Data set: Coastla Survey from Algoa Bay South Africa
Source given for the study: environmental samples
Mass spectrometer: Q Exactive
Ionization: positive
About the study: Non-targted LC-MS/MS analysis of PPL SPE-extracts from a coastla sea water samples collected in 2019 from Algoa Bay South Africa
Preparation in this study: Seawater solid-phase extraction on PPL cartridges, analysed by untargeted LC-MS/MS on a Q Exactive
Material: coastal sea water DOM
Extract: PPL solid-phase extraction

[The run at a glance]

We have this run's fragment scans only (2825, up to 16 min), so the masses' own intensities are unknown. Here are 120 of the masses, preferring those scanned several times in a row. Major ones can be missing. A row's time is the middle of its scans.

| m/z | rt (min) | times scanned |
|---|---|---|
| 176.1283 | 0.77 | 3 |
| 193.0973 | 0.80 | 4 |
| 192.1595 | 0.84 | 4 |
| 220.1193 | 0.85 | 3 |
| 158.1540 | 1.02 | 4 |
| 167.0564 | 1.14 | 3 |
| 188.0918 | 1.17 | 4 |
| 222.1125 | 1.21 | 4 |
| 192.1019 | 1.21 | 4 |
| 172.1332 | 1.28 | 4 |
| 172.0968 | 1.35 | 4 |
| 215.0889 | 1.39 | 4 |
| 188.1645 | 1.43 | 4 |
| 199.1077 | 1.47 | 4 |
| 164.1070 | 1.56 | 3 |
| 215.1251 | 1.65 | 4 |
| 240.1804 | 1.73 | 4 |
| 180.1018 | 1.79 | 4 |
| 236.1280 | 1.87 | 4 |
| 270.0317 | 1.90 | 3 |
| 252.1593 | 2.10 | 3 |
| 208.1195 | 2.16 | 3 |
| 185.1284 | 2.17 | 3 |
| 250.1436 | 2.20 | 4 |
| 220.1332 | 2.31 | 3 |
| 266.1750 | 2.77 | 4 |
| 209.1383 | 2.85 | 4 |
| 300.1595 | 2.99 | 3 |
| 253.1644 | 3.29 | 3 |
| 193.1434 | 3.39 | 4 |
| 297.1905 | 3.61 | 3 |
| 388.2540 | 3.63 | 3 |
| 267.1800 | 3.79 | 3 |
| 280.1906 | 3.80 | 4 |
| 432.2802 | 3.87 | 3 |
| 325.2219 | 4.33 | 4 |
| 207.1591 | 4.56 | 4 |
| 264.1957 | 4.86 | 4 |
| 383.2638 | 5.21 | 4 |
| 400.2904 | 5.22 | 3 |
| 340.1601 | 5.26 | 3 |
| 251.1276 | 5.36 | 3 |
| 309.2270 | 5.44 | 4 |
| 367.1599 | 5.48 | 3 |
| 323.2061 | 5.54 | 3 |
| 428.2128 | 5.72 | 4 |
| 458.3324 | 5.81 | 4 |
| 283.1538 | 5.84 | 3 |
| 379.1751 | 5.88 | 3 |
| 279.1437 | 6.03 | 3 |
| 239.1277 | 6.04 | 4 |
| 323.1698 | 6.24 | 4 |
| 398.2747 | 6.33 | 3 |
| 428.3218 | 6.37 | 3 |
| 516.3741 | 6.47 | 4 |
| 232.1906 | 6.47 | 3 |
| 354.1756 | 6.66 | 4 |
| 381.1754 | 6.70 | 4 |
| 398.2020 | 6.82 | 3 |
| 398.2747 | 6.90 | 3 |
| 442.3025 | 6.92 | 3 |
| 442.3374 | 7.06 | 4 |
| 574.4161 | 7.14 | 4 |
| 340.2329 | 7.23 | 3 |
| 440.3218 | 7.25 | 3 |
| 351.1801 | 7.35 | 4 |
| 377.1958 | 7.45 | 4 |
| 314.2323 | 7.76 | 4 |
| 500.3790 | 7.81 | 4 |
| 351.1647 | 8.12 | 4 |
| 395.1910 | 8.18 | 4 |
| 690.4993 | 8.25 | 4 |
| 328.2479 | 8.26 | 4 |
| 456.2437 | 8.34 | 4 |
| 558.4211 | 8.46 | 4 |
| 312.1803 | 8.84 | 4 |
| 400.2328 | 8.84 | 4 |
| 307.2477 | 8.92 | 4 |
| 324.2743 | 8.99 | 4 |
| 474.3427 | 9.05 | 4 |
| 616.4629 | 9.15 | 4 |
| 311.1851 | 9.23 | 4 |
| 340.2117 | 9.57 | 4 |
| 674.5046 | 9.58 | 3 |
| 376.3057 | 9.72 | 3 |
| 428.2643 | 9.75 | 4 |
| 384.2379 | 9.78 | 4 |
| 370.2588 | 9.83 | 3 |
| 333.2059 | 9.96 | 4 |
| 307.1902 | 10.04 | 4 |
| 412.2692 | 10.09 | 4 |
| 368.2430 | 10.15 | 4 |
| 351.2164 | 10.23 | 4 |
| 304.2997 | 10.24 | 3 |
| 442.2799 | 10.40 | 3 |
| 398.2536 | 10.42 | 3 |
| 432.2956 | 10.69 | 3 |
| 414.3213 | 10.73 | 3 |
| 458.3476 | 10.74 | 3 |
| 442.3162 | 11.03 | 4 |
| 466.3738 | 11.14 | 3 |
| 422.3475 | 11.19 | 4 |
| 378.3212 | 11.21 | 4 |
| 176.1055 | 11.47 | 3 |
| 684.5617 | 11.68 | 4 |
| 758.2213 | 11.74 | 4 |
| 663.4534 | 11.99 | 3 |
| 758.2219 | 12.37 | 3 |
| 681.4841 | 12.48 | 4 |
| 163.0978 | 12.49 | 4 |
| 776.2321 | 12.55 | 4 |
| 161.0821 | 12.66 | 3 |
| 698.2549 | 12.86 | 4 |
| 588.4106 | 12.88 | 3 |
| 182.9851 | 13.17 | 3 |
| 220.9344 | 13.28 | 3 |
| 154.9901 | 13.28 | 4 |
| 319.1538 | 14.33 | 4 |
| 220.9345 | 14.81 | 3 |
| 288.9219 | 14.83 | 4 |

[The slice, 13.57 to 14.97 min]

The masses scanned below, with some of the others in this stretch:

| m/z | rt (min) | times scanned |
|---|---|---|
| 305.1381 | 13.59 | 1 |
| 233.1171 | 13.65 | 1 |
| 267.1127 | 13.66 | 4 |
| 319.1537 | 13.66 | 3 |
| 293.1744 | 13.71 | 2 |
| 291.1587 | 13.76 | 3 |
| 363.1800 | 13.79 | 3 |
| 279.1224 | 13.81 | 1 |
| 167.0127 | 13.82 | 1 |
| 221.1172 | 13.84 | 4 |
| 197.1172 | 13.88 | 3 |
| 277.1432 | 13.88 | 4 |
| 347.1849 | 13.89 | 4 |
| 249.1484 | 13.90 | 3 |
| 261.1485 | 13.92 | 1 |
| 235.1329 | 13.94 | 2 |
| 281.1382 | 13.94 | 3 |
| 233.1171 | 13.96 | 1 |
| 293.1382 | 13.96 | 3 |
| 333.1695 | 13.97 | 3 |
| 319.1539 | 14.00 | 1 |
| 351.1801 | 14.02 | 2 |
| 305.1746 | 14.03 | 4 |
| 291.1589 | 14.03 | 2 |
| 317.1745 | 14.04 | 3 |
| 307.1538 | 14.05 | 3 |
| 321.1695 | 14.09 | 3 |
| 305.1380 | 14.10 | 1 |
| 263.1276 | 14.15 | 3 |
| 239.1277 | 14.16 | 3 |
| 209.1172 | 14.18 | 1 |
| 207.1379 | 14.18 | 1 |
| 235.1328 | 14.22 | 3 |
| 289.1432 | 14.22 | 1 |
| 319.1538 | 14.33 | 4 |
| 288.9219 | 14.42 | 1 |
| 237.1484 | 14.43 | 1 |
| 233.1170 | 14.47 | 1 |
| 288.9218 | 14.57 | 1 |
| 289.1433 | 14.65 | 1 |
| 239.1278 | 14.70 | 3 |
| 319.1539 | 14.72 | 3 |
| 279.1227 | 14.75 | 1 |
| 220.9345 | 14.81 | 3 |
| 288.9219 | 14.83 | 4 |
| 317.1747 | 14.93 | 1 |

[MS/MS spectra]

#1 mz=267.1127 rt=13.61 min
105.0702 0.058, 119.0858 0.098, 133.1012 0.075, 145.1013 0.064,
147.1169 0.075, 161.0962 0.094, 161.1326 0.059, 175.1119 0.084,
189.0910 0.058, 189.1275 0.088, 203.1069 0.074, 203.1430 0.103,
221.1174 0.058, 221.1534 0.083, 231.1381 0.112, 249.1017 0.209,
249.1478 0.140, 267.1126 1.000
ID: Mass differences fit H2O to 249.1017. By mass alone: 161.1326 C12H17+, 147.1169 C11H15+, 145.1013 C11H13+, 119.0858 C9H11+, 105.0702 C8H9+.

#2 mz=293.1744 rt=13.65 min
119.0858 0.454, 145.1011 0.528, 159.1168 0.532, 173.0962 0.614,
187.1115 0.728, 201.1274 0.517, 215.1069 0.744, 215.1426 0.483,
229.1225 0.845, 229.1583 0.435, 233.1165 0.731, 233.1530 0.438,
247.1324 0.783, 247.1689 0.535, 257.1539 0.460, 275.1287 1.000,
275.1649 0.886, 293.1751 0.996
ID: The ion is C17H25O4+. Confidence 1.00.
Annotated peaks:
  119.0858: C9H11+
  145.1011: C11H13+
  159.1168: C12H15+
  173.0962: C12H13O+
  187.1115: C13H15O+
  201.1274: C14H17O+
  215.1069: C14H15O2+
  215.1426: C15H19O+
  229.1225: C15H17O2+
  229.1583: C16H21O+
  233.1165: C14H17O3+
  233.1530: C15H21O2+
  247.1324: C15H19O3+
  247.1689: C16H23O2+
  257.1539: C17H21O2+
  275.1649: C17H23O3+
  293.1751: C17H25O4+ precursor

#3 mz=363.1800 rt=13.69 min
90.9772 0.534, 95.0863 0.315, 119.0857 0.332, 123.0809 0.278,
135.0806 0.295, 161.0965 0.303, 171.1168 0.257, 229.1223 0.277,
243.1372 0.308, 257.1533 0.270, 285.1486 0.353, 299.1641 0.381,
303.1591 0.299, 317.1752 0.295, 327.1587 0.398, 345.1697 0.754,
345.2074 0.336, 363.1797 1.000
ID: Likely formula C20H26O6 ([M+H]+, ion C20H27O6+). Confidence 0.83. Class: Prenol lipids.
Structure candidates for C20H26O6 [M+H]+, most likely first:
  Ailantinol F, CC1=C(O)C(=O)C2C3(C)C(=O)C(O)CC(C)C3CC3OC(=O)CC1C32C, p=0.14
  not listed, p=0.86
Annotated peaks:
  95.0863: C7H11+
  119.0857: C9H11+
  123.0809: C8H11O+
  161.0965: C11H13O+
  171.1168: C13H15+
  229.1223: C15H17O2+
  243.1372: C16H19O2+
  257.1533: C17H21O2+
  285.1486: C18H21O3+
  299.1641: C19H23O3+
  303.1591: C18H23O4+
  317.1752: C19H25O4+
  327.1587: C20H23O4+
  345.1697: C20H25O5+
  363.1797: C20H27O6+ precursor

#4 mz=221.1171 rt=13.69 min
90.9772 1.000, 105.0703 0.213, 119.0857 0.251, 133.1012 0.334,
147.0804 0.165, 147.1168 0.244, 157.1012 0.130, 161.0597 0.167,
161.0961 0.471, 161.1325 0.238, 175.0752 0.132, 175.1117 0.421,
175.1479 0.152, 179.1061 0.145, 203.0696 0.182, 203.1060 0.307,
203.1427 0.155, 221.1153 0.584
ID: Mass differences fit H2O to 203.1060, CH2O2 to 175.1117, C2H4O2 to 161.0961, C2H2O3 to 147.1168. By mass alone: 161.1325 C12H17+, 157.1012 C12H13+, 147.1168 C11H15+, 119.0857 C9H11+, 105.0703 C8H9+.

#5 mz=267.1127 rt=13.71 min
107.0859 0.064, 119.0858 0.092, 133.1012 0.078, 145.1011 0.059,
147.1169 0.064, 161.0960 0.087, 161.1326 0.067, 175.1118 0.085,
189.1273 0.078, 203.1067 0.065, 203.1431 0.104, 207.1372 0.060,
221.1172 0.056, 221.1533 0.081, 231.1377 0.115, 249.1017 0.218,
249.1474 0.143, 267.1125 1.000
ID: Mass differences fit H2O to 249.1017. By mass alone: 161.1326 C12H17+, 147.1169 C11H15+, 145.1011 C11H13+, 119.0858 C9H11+, 107.0859 C8H11+.

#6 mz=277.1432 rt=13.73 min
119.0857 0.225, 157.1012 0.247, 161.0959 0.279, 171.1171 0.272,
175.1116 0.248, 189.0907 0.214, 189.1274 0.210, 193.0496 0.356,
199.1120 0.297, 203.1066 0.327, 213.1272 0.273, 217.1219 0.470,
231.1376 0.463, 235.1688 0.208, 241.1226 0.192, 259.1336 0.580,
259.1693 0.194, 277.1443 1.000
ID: Level 3: related to the [M+H]+ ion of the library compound, CC(C(=O)O)=C1CCC2(C)CCC(=O)C(C)C2C1=O, with +C (+12.0000 Da). So [M+H]+ of C16H20O4. The link is tentative.
Annotated peaks:
  119.0857: C9H11+
  157.1012: C12H13+
  161.0959: C11H13O+
  171.1171: C13H15+
  175.1116: C12H15O+
  189.0907: C12H13O2+
  189.1274: C13H17O+
  203.1066: C13H15O2+
  213.1272: C15H17O+
  217.1219: C14H17O2+
  231.1376: C15H19O2+
  241.1226: C16H17O2+
  259.1336: C16H19O3+
  277.1443: C16H21O4+ precursor

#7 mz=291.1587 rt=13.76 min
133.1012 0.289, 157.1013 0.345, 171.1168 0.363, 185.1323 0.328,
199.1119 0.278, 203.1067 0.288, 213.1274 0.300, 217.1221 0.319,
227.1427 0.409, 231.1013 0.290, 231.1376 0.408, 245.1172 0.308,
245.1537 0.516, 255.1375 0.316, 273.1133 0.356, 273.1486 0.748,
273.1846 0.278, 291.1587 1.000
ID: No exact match. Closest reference: artemisinin, CC1CCC2C(C)C(=O)OC3OC4(C)CCC1C32OO4 ([M+H-H2O]+ 265.1434), shifted by +26.0157 (+C2H2). That gives C17H23O4+. The formula is firmer than the structure.
Annotated peaks:
  157.1013: C12H13+
  171.1168: C13H15+
  185.1323: C14H17+
  199.1119: C14H15O+
  203.1067: C13H15O2+
  213.1274: C15H17O+
  217.1221: C14H17O2+
  227.1427: C16H19O+
  231.1376: C15H19O2+
  245.1537: C16H21O2+
  255.1375: C17H19O2+
  273.1486: C17H21O3+
  291.1587: C17H23O4+ precursor

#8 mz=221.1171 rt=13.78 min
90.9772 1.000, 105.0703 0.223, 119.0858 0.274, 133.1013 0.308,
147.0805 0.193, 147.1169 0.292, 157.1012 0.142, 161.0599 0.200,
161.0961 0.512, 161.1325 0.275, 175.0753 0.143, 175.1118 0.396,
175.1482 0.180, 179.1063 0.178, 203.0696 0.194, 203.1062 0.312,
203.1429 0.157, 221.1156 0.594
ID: Mass differences fit H2O to 203.1062, CH2O2 to 175.1118, C2H4O2 to 161.0961, C2H2O3 to 147.1169. By mass alone: 161.1325 C12H17+, 157.1012 C12H13+, 147.1169 C11H15+, 119.0858 C9H11+, 105.0703 C8H9+.

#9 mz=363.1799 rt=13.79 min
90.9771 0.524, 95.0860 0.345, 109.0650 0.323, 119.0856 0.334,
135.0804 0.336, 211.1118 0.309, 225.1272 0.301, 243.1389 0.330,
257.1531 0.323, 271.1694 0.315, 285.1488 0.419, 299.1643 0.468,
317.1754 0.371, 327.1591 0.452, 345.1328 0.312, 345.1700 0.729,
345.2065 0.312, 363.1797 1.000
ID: Likely formula C20H26O6 ([M+H]+, ion C20H27O6+). Confidence 0.83.
Annotated peaks:
  95.0860: C7H11+
  109.0650: C7H9O+
  119.0856: C9H11+
  211.1118: C15H15O+
  225.1272: C16H17O+
  243.1389: C16H19O2+
  257.1531: C17H21O2+
  271.1694: C18H23O2+
  285.1488: C18H21O3+
  299.1643: C19H23O3+
  317.1754: C19H25O4+
  327.1591: C20H23O4+
  345.1700: C20H25O5+
  363.1797: C20H27O6+ precursor

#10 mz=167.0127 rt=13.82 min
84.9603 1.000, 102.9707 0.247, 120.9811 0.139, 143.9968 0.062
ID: Reads as inorganic or metal-containing ion. Confidence 0.80.

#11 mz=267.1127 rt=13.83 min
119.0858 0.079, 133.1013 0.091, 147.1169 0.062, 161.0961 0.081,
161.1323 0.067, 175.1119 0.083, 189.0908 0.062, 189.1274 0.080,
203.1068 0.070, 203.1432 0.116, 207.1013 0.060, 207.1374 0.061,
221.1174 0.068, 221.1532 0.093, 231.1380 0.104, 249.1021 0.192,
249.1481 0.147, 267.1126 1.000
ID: Mass differences fit H2O to 249.1021. By mass alone: 161.1323 C12H17+, 147.1169 C11H15+, 119.0858 C9H11+.

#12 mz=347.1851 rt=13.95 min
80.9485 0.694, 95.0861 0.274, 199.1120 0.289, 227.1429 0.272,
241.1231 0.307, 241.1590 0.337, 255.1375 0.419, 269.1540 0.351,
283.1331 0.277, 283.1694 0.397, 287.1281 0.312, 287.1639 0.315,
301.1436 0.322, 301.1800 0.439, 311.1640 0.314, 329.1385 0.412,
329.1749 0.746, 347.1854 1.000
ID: The ion is C20H27O5+. Confidence 0.99.
Annotated peaks:
  95.0861: C7H11+
  199.1120: C14H15O+
  227.1429: C16H19O+
  241.1231: C16H17O2+
  241.1590: C17H21O+
  255.1375: C17H19O2+
  269.1540: C18H21O2+
  283.1331: C18H19O3+
  283.1694: C19H23O2+
  287.1281: C17H19O4+
  287.1639: C18H23O3+
  301.1436: C18H21O4+
  301.1800: C19H25O3+
  311.1640: C20H23O3+
  329.1749: C20H25O4+
  347.1854: C20H27O5+ precursor

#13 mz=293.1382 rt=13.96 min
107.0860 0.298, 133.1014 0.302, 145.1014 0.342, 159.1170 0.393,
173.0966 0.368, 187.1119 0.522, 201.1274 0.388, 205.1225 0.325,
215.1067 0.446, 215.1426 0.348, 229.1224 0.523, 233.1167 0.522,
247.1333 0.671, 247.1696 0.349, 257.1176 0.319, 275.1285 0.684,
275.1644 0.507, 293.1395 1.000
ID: The ion is C16H21O5+. Confidence 1.00.
Annotated peaks:
  107.0860: C8H11+
  145.1014: C11H13+
  159.1170: C12H15+
  173.0966: C12H13O+
  187.1119: C13H15O+
  201.1274: C14H17O+
  205.1225: C13H17O2+
  215.1067: C14H15O2+
  215.1426: C15H19O+
  229.1224: C15H17O2+
  233.1167: C14H17O3+
  247.1333: C15H19O3+
  257.1176: C16H17O3+
  275.1285: C16H19O4+
  293.1395: C16H21O5+ precursor

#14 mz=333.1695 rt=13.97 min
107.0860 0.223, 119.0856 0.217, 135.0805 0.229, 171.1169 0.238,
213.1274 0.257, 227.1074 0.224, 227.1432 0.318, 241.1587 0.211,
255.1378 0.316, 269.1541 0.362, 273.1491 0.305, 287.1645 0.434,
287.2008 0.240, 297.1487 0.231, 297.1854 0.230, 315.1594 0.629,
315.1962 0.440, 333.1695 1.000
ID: The ion is C19H25O5+. Confidence 1.00.
Annotated peaks:
  107.0860: C8H11+
  119.0856: C9H11+
  171.1169: C13H15+
  213.1274: C15H17O+
  227.1074: C15H15O2+
  227.1432: C16H19O+
  241.1587: C17H21O+
  255.1378: C17H19O2+
  269.1541: C18H21O2+
  273.1491: C17H21O3+
  287.1645: C18H23O3+
  297.1487: C19H21O3+
  315.1594: C19H23O4+
  333.1695: C19H25O5+ precursor

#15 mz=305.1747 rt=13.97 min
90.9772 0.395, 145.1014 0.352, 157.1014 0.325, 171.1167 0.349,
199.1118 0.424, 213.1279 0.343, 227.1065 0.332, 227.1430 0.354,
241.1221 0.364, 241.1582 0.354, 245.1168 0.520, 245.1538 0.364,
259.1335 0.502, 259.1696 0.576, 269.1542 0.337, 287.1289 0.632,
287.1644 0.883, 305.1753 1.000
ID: The ion is C18H25O4+. Confidence 1.00.
Annotated peaks:
  145.1014: C11H13+
  157.1014: C12H13+
  171.1167: C13H15+
  199.1118: C14H15O+
  213.1279: C15H17O+
  227.1065: C15H15O2+
  227.1430: C16H19O+
  241.1221: C16H17O2+
  241.1582: C17H21O+
  245.1168: C15H17O3+
  245.1538: C16H21O2+
  259.1335: C16H19O3+
  259.1696: C17H23O2+
  269.1542: C18H21O2+
  287.1644: C18H23O3+
  305.1753: C18H25O4+ precursor

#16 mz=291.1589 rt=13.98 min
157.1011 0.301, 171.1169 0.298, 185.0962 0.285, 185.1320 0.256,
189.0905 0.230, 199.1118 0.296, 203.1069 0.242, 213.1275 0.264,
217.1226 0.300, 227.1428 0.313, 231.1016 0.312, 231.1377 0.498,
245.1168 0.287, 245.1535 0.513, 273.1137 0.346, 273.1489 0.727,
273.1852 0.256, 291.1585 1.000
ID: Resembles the [M+H-H2O]+ spectrum of artemisinin (CC1CCC2C(C)C(=O)OC3OC4(C)CCC1C32OO4, m/z 265.1434); the precursor differs by +C2H2. That gives C17H23O4+. The formula is firmer than the structure.
Annotated peaks:
  157.1011: C12H13+
  171.1169: C13H15+
  185.0962: C13H13O+
  185.1320: C14H17+
  189.0905: C12H13O2+
  199.1118: C14H15O+
  203.1069: C13H15O2+
  213.1275: C15H17O+
  217.1226: C14H17O2+
  227.1428: C16H19O+
  231.1377: C15H19O2+
  245.1535: C16H21O2+
  273.1489: C17H21O3+
  291.1585: C17H23O4+ precursor

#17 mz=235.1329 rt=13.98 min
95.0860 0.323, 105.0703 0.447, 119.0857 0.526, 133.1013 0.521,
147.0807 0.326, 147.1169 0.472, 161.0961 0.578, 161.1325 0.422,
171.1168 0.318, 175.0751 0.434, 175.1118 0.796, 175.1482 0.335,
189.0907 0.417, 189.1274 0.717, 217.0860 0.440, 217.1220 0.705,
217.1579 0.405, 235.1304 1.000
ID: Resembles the [M+H]+ spectrum of Damsin (C=C1C(=O)OC2C1CCC(C)C1CCC(=O)C12C, m/z 249.1485); the precursor differs by -CH2. So [M+H]+ of C14H18O3. The formula is firmer than the structure.
Annotated peaks:
  95.0860: C7H11+
  105.0703: C8H9+
  119.0857: C9H11+
  147.0807: C10H11O+
  147.1169: C11H15+
  161.0961: C11H13O+
  161.1325: C12H17+
  171.1168: C13H15+
  175.0751: C11H11O2+
  175.1118: C12H15O+
  189.0907: C12H13O2+
  189.1274: C13H17O+
  217.1220: C14H17O2+
  235.1304: C14H19O3+ precursor

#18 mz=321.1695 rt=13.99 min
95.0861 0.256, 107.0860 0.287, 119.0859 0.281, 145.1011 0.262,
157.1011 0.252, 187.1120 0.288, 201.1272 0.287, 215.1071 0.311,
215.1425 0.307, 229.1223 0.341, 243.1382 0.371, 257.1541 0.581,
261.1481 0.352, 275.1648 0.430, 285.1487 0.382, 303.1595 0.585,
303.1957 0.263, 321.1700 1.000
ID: Likely formula C18H24O5 ([M+H]+, ion C18H25O5+). Confidence 0.88.
Annotated peaks:
  95.0861: C7H11+
  107.0860: C8H11+
  119.0859: C9H11+
  145.1011: C11H13+
  157.1011: C12H13+
  187.1120: C13H15O+
  201.1272: C14H17O+
  215.1071: C14H15O2+
  215.1425: C15H19O+
  229.1223: C15H17O2+
  243.1382: C16H19O2+
  257.1541: C17H21O2+
  261.1481: C16H21O3+
  275.1648: C17H23O3+
  285.1487: C18H21O3+
  303.1595: C18H23O4+
  321.1700: C18H25O5+ precursor

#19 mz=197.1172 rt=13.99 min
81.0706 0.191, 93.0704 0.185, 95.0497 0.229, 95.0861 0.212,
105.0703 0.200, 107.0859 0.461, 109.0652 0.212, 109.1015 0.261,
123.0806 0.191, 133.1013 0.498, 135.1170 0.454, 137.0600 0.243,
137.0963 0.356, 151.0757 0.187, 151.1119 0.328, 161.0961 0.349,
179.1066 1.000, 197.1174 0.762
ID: Formula C11H16O3, ion [M+H]+. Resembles Loliolide (CC1(C)CC(O)CC2(C)OC(=O)C=C12) but not peak for peak; possibly an isomer. Class: Organoheterocyclic compounds > Benzofurans.
Annotated peaks:
  81.0706: C6H9+
  93.0704: C7H9+
  95.0497: C6H7O+
  95.0861: C7H11+
  105.0703: C8H9+
  107.0859: C8H11+
  109.0652: C7H9O+
  109.1015: C8H13+
  123.0806: C8H11O+
  135.1170: C10H15+
  137.0600: C8H9O2+
  137.0963: C9H13O+
  151.0757: C9H11O2+
  151.1119: C10H15O+
  161.0961: C11H13O+
  179.1066: C11H15O2+
  197.1174: C11H17O3+ precursor

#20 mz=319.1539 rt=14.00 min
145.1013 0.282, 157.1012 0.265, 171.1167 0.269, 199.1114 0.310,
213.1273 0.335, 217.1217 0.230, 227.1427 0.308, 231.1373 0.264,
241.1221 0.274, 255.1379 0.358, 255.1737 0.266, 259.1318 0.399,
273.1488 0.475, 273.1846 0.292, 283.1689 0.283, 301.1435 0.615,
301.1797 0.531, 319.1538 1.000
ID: The ion is C18H23O5+. Confidence 1.00.
Annotated peaks:
  145.1013: C11H13+
  157.1012: C12H13+
  171.1167: C13H15+
  199.1114: C14H15O+
  213.1273: C15H17O+
  217.1217: C14H17O2+
  227.1427: C16H19O+
  231.1373: C15H19O2+
  241.1221: C16H17O2+
  255.1379: C17H19O2+
  273.1488: C17H21O3+
  301.1435: C18H21O4+
  319.1538: C18H23O5+ precursor

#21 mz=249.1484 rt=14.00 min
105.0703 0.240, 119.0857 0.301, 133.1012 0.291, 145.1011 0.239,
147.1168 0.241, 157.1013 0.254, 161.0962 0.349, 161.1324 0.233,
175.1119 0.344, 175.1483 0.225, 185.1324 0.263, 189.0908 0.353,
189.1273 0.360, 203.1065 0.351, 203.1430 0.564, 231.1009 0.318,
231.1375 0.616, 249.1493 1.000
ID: The ion is C15H21O3+. Confidence 1.00. Class: Prenol lipids.
Annotated peaks:
  105.0703: C8H9+
  119.0857: C9H11+
  145.1011: C11H13+
  147.1168: C11H15+
  157.1013: C12H13+
  161.0962: C11H13O+
  161.1324: C12H17+
  175.1119: C12H15O+
  175.1483: C13H19+
  185.1324: C14H17+
  189.0908: C12H13O2+
  189.1273: C13H17O+
  203.1065: C13H15O2+
  203.1430: C14H19O+
  231.1375: C15H19O2+
  249.1493: C15H21O3+ precursor

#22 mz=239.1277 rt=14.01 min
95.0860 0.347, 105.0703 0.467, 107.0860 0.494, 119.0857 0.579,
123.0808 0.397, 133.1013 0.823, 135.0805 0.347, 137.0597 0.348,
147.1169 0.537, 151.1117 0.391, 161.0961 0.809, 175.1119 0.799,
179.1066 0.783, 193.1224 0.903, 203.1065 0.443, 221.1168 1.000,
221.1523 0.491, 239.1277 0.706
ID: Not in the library, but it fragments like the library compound (CC(C(=O)O)=C1CCC2(C)CCC(=O)C(C)C2C1=O) offset by -26.0157 = -C2H2. Formula C13H18O4, [M+H]+. Treat the relationship as a lead only.
Annotated peaks:
  95.0860: C7H11+
  105.0703: C8H9+
  107.0860: C8H11+
  119.0857: C9H11+
  123.0808: C8H11O+
  147.1169: C11H15+
  151.1117: C10H15O+
  161.0961: C11H13O+
  175.1119: C12H15O+
  179.1066: C11H15O2+
  193.1224: C12H17O2+
  203.1065: C13H15O2+
  221.1168: C13H17O3+
  239.1277: C13H19O4+ precursor

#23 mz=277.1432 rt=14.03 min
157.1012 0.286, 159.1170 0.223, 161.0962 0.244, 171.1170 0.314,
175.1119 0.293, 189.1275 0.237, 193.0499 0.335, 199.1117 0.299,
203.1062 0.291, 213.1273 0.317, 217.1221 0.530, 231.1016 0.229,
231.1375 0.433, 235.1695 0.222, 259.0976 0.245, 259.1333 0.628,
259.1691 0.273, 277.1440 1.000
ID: The ion is C16H21O4+. Confidence 1.00.
Annotated peaks:
  157.1012: C12H13+
  159.1170: C12H15+
  161.0962: C11H13O+
  171.1170: C13H15+
  175.1119: C12H15O+
  189.1275: C13H17O+
  193.0499: C10H9O4+
  199.1117: C14H15O+
  203.1062: C13H15O2+
  213.1273: C15H17O+
  217.1221: C14H17O2+
  231.1016: C14H15O3+
  231.1375: C15H19O2+
  259.1333: C16H19O3+
  277.1440: C16H21O4+ precursor

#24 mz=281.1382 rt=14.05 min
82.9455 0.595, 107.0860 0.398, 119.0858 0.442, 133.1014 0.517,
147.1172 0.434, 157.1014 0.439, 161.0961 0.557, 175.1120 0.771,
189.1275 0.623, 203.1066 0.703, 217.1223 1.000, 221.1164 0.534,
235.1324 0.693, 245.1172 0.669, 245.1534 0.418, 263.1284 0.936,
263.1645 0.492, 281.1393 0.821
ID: Likely formula C15H20O5 ([M+H]+, ion C15H21O5+). Confidence 0.92.
Annotated peaks:
  107.0860: C8H11+
  119.0858: C9H11+
  147.1172: C11H15+
  157.1014: C12H13+
  161.0961: C11H13O+
  175.1120: C12H15O+
  189.1275: C13H17O+
  203.1066: C13H15O2+
  217.1223: C14H17O2+
  221.1164: C13H17O3+
  235.1324: C14H19O3+
  245.1172: C15H17O3+
  263.1284: C15H19O4+
  281.1393: C15H21O5+ precursor

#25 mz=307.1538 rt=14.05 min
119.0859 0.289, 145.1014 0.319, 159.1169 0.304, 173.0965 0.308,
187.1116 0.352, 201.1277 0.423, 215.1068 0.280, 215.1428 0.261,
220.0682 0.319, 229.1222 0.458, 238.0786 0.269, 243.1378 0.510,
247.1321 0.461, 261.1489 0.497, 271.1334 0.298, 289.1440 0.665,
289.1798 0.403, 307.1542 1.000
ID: Likely formula C17H22O5 ([M+H]+, ion C17H23O5+). Confidence 0.77.
Annotated peaks:
  119.0859: C9H11+
  145.1014: C11H13+
  159.1169: C12H15+
  173.0965: C12H13O+
  187.1116: C13H15O+
  201.1277: C14H17O+
  215.1068: C14H15O2+
  215.1428: C15H19O+
  229.1222: C15H17O2+
  243.1378: C16H19O2+
  247.1321: C15H19O3+
  261.1489: C16H21O3+
  271.1334: C17H19O3+
  289.1440: C17H21O4+
  307.1542: C17H23O5+ precursor

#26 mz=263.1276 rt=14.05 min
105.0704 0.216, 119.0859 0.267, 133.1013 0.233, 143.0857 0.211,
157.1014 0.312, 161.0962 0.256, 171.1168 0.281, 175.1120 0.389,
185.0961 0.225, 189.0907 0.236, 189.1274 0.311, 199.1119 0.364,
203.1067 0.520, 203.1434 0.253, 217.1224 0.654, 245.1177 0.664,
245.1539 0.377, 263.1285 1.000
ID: The ion is C15H19O4+. Confidence 1.00.
Annotated peaks:
  105.0704: C8H9+
  119.0859: C9H11+
  143.0857: C11H11+
  157.1014: C12H13+
  161.0962: C11H13O+
  171.1168: C13H15+
  175.1120: C12H15O+
  185.0961: C13H13O+
  189.0907: C12H13O2+
  189.1274: C13H17O+
  199.1119: C14H15O+
  203.1067: C13H15O2+
  217.1224: C14H17O2+
  245.1177: C15H17O3+
  263.1285: C15H19O4+ precursor

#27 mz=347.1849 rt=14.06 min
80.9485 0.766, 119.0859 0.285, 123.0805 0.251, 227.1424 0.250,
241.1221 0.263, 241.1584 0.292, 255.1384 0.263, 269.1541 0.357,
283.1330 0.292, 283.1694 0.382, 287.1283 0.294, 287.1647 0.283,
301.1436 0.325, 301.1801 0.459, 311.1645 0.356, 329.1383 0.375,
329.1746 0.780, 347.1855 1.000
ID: The ion is C20H27O5+. Confidence 0.99.
Structure candidates for C20H28O6 [M+H-H2O]+, most likely first:
  Amarolide, CC1CC(O)C(=O)C2(C)C1CC1OC(=O)CC3C(C)C(=O)C(O)C2C13C, p=0.15
  not listed, p=0.85
Annotated peaks:
  119.0859: C9H11+
  123.0805: C8H11O+
  227.1424: C16H19O+
  241.1221: C16H17O2+
  241.1584: C17H21O+
  255.1384: C17H19O2+
  269.1541: C18H21O2+
  283.1330: C18H19O3+
  283.1694: C19H23O2+
  287.1283: C17H19O4+
  287.1647: C18H23O3+
  301.1436: C18H21O4+
  301.1801: C19H25O3+
  311.1645: C20H23O3+
  329.1746: C20H25O4+
  347.1855: C20H27O5+ precursor

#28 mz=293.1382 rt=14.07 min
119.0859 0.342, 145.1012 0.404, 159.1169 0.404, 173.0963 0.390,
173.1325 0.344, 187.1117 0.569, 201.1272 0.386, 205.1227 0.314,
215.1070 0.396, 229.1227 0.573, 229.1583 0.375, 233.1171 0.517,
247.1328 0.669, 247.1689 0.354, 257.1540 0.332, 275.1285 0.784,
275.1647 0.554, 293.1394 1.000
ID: The ion is C16H21O5+. Confidence 1.00.
Annotated peaks:
  119.0859: C9H11+
  145.1012: C11H13+
  159.1169: C12H15+
  173.0963: C12H13O+
  173.1325: C13H17+
  187.1117: C13H15O+
  201.1272: C14H17O+
  205.1227: C13H17O2+
  215.1070: C14H15O2+
  229.1227: C15H17O2+
  233.1171: C14H17O3+
  247.1328: C15H19O3+
  275.1285: C16H19O4+
  293.1394: C16H21O5+ precursor

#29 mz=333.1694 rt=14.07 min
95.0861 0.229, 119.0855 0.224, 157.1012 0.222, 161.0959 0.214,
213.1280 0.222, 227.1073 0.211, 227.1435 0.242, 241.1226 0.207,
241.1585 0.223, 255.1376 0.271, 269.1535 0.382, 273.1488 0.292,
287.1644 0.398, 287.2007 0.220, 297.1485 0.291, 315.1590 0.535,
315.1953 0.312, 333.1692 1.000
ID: The ion is C19H25O5+. Confidence 1.00.
Annotated peaks:
  95.0861: C7H11+
  119.0855: C9H11+
  157.1012: C12H13+
  161.0959: C11H13O+
  213.1280: C15H17O+
  227.1073: C15H15O2+
  227.1435: C16H19O+
  241.1226: C16H17O2+
  241.1585: C17H21O+
  255.1376: C17H19O2+
  269.1535: C18H21O2+
  273.1488: C17H21O3+
  287.1644: C18H23O3+
  297.1485: C19H21O3+
  315.1590: C19H23O4+
  333.1692: C19H25O5+ precursor

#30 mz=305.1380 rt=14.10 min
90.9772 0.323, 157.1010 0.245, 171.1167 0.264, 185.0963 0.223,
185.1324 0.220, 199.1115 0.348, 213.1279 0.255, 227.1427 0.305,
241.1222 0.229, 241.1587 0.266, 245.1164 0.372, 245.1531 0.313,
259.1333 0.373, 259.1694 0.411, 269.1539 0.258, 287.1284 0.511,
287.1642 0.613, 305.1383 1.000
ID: Mass differences fit H2O to 287.1284, CH2O2 to 259.1333, C2H4O2 to 245.1164, CH2O2 + H2O to 241.1222. By mass alone: 171.1167 C13H15+, 157.1010 C12H13+.

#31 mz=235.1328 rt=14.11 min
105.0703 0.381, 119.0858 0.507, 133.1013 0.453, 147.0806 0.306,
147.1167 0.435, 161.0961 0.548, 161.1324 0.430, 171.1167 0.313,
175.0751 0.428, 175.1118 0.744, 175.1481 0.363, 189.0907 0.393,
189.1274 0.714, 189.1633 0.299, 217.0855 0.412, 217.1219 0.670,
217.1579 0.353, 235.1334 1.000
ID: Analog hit: parthenolide | C=C1C(=O)OC2C1CCC(C)=CCCC1(C)OC21 | [M+H]+ | delta -14.0157 | -CH2. Formula C14H18O3, [M+H]+. The link is tentative.
Annotated peaks:
  105.0703: C8H9+
  119.0858: C9H11+
  147.0806: C10H11O+
  147.1167: C11H15+
  161.0961: C11H13O+
  161.1324: C12H17+
  171.1167: C13H15+
  175.0751: C11H11O2+
  175.1118: C12H15O+
  189.0907: C12H13O2+
  189.1274: C13H17O+
  217.1219: C14H17O2+
  235.1334: C14H19O3+ precursor

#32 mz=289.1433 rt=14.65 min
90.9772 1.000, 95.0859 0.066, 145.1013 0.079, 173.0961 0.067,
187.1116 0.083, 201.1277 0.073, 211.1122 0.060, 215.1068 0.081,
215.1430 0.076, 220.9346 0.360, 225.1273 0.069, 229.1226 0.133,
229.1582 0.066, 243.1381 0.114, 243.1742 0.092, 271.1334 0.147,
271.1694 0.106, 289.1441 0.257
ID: The ion is C17H21O4+. Some main peaks are unassigned, so the spectrum may be mixed.

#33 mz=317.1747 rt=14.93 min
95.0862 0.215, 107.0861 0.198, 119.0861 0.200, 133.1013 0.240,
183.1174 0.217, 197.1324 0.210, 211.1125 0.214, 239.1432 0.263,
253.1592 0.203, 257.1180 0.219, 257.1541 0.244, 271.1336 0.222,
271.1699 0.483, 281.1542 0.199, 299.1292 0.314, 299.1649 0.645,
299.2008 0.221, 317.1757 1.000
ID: Likely formula C19H24O4 ([M+H]+, ion C19H25O4+). Confidence 0.73.
Annotated peaks:
  95.0862: C7H11+
  107.0861: C8H11+
  119.0861: C9H11+
  183.1174: C14H15+
  197.1324: C15H17+
  211.1125: C15H15O+
  239.1432: C17H19O+
  253.1592: C18H21O+
  257.1180: C16H17O3+
  257.1541: C17H21O2+
  271.1336: C17H19O3+
  271.1699: C18H23O2+
  281.1542: C19H21O2+
  299.1649: C19H23O3+
  317.1757: C19H25O4+ precursor

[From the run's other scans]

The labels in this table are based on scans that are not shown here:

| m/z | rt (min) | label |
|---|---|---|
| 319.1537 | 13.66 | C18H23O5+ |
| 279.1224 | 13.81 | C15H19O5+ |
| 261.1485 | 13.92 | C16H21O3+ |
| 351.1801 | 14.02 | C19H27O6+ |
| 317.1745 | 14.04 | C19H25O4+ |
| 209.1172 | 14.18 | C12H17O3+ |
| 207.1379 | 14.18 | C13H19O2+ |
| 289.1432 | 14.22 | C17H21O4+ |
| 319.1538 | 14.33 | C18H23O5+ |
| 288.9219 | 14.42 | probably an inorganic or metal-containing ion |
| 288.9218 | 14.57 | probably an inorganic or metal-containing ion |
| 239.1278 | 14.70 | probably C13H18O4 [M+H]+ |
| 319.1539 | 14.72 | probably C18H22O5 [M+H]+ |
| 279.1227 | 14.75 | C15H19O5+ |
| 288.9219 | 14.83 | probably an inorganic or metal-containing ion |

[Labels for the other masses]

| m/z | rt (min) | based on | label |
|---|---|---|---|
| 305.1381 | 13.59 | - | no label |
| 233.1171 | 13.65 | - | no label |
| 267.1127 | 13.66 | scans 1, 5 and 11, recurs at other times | no label (perhaps background, or a peak's tail) |
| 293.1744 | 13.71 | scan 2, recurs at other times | C17H25O4+ (perhaps background, or a peak's tail) |
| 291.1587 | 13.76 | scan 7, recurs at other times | C17H23O4+ (perhaps background, or a peak's tail) |
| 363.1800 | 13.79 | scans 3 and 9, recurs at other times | probably C20H26O6 [M+H]+ (perhaps background, or a peak's tail) |
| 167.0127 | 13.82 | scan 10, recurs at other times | probably an inorganic or metal-containing ion (perhaps background, or a peak's tail) |
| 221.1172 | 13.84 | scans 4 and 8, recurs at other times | no label (perhaps background, or a peak's tail) |
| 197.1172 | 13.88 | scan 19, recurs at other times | tentatively Loliolide or an isomer, C11H16O3 [M+H]+ (perhaps background, or a peak's tail) |
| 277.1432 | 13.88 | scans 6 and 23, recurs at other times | probably C16H20O4 [M+H]+ (perhaps background, or a peak's tail) |
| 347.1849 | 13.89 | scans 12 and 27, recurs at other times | C20H27O5+ (perhaps background, or a peak's tail) |
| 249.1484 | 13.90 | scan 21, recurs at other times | C15H21O3+ (perhaps background, or a peak's tail) |
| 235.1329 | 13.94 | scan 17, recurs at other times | probably C14H18O3 [M+H]+ (perhaps background, or a peak's tail) |
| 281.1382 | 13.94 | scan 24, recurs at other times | probably C15H20O5 [M+H]+ (perhaps background, or a peak's tail) |
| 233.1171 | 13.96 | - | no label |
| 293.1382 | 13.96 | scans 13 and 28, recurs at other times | C16H21O5+ (perhaps background, or a peak's tail) |
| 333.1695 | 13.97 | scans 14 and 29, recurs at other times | C19H25O5+ (perhaps background, or a peak's tail) |
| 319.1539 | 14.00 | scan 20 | C18H23O5+ |
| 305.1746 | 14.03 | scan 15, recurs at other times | C18H25O4+ (perhaps background, or a peak's tail) |
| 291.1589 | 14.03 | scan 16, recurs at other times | C17H23O4+ (perhaps background, or a peak's tail) |
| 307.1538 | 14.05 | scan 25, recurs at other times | probably C17H22O5 [M+H]+ (perhaps background, or a peak's tail) |
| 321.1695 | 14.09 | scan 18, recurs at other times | probably C18H24O5 [M+H]+ (perhaps background, or a peak's tail) |
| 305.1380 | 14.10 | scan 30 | no label |
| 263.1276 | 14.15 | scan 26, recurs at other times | C15H19O4+ (perhaps background, or a peak's tail) |
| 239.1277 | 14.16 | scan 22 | probably C13H18O4 [M+H]+ |
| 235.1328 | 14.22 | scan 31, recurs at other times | probably C14H18O3 [M+H]+ (perhaps background, or a peak's tail) |
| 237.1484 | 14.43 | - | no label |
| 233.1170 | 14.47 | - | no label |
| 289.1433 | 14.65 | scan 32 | probably C17H21O4+ (the spectrum may be mixed) |
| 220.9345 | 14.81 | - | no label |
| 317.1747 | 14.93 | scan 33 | probably C19H24O4 [M+H]+ |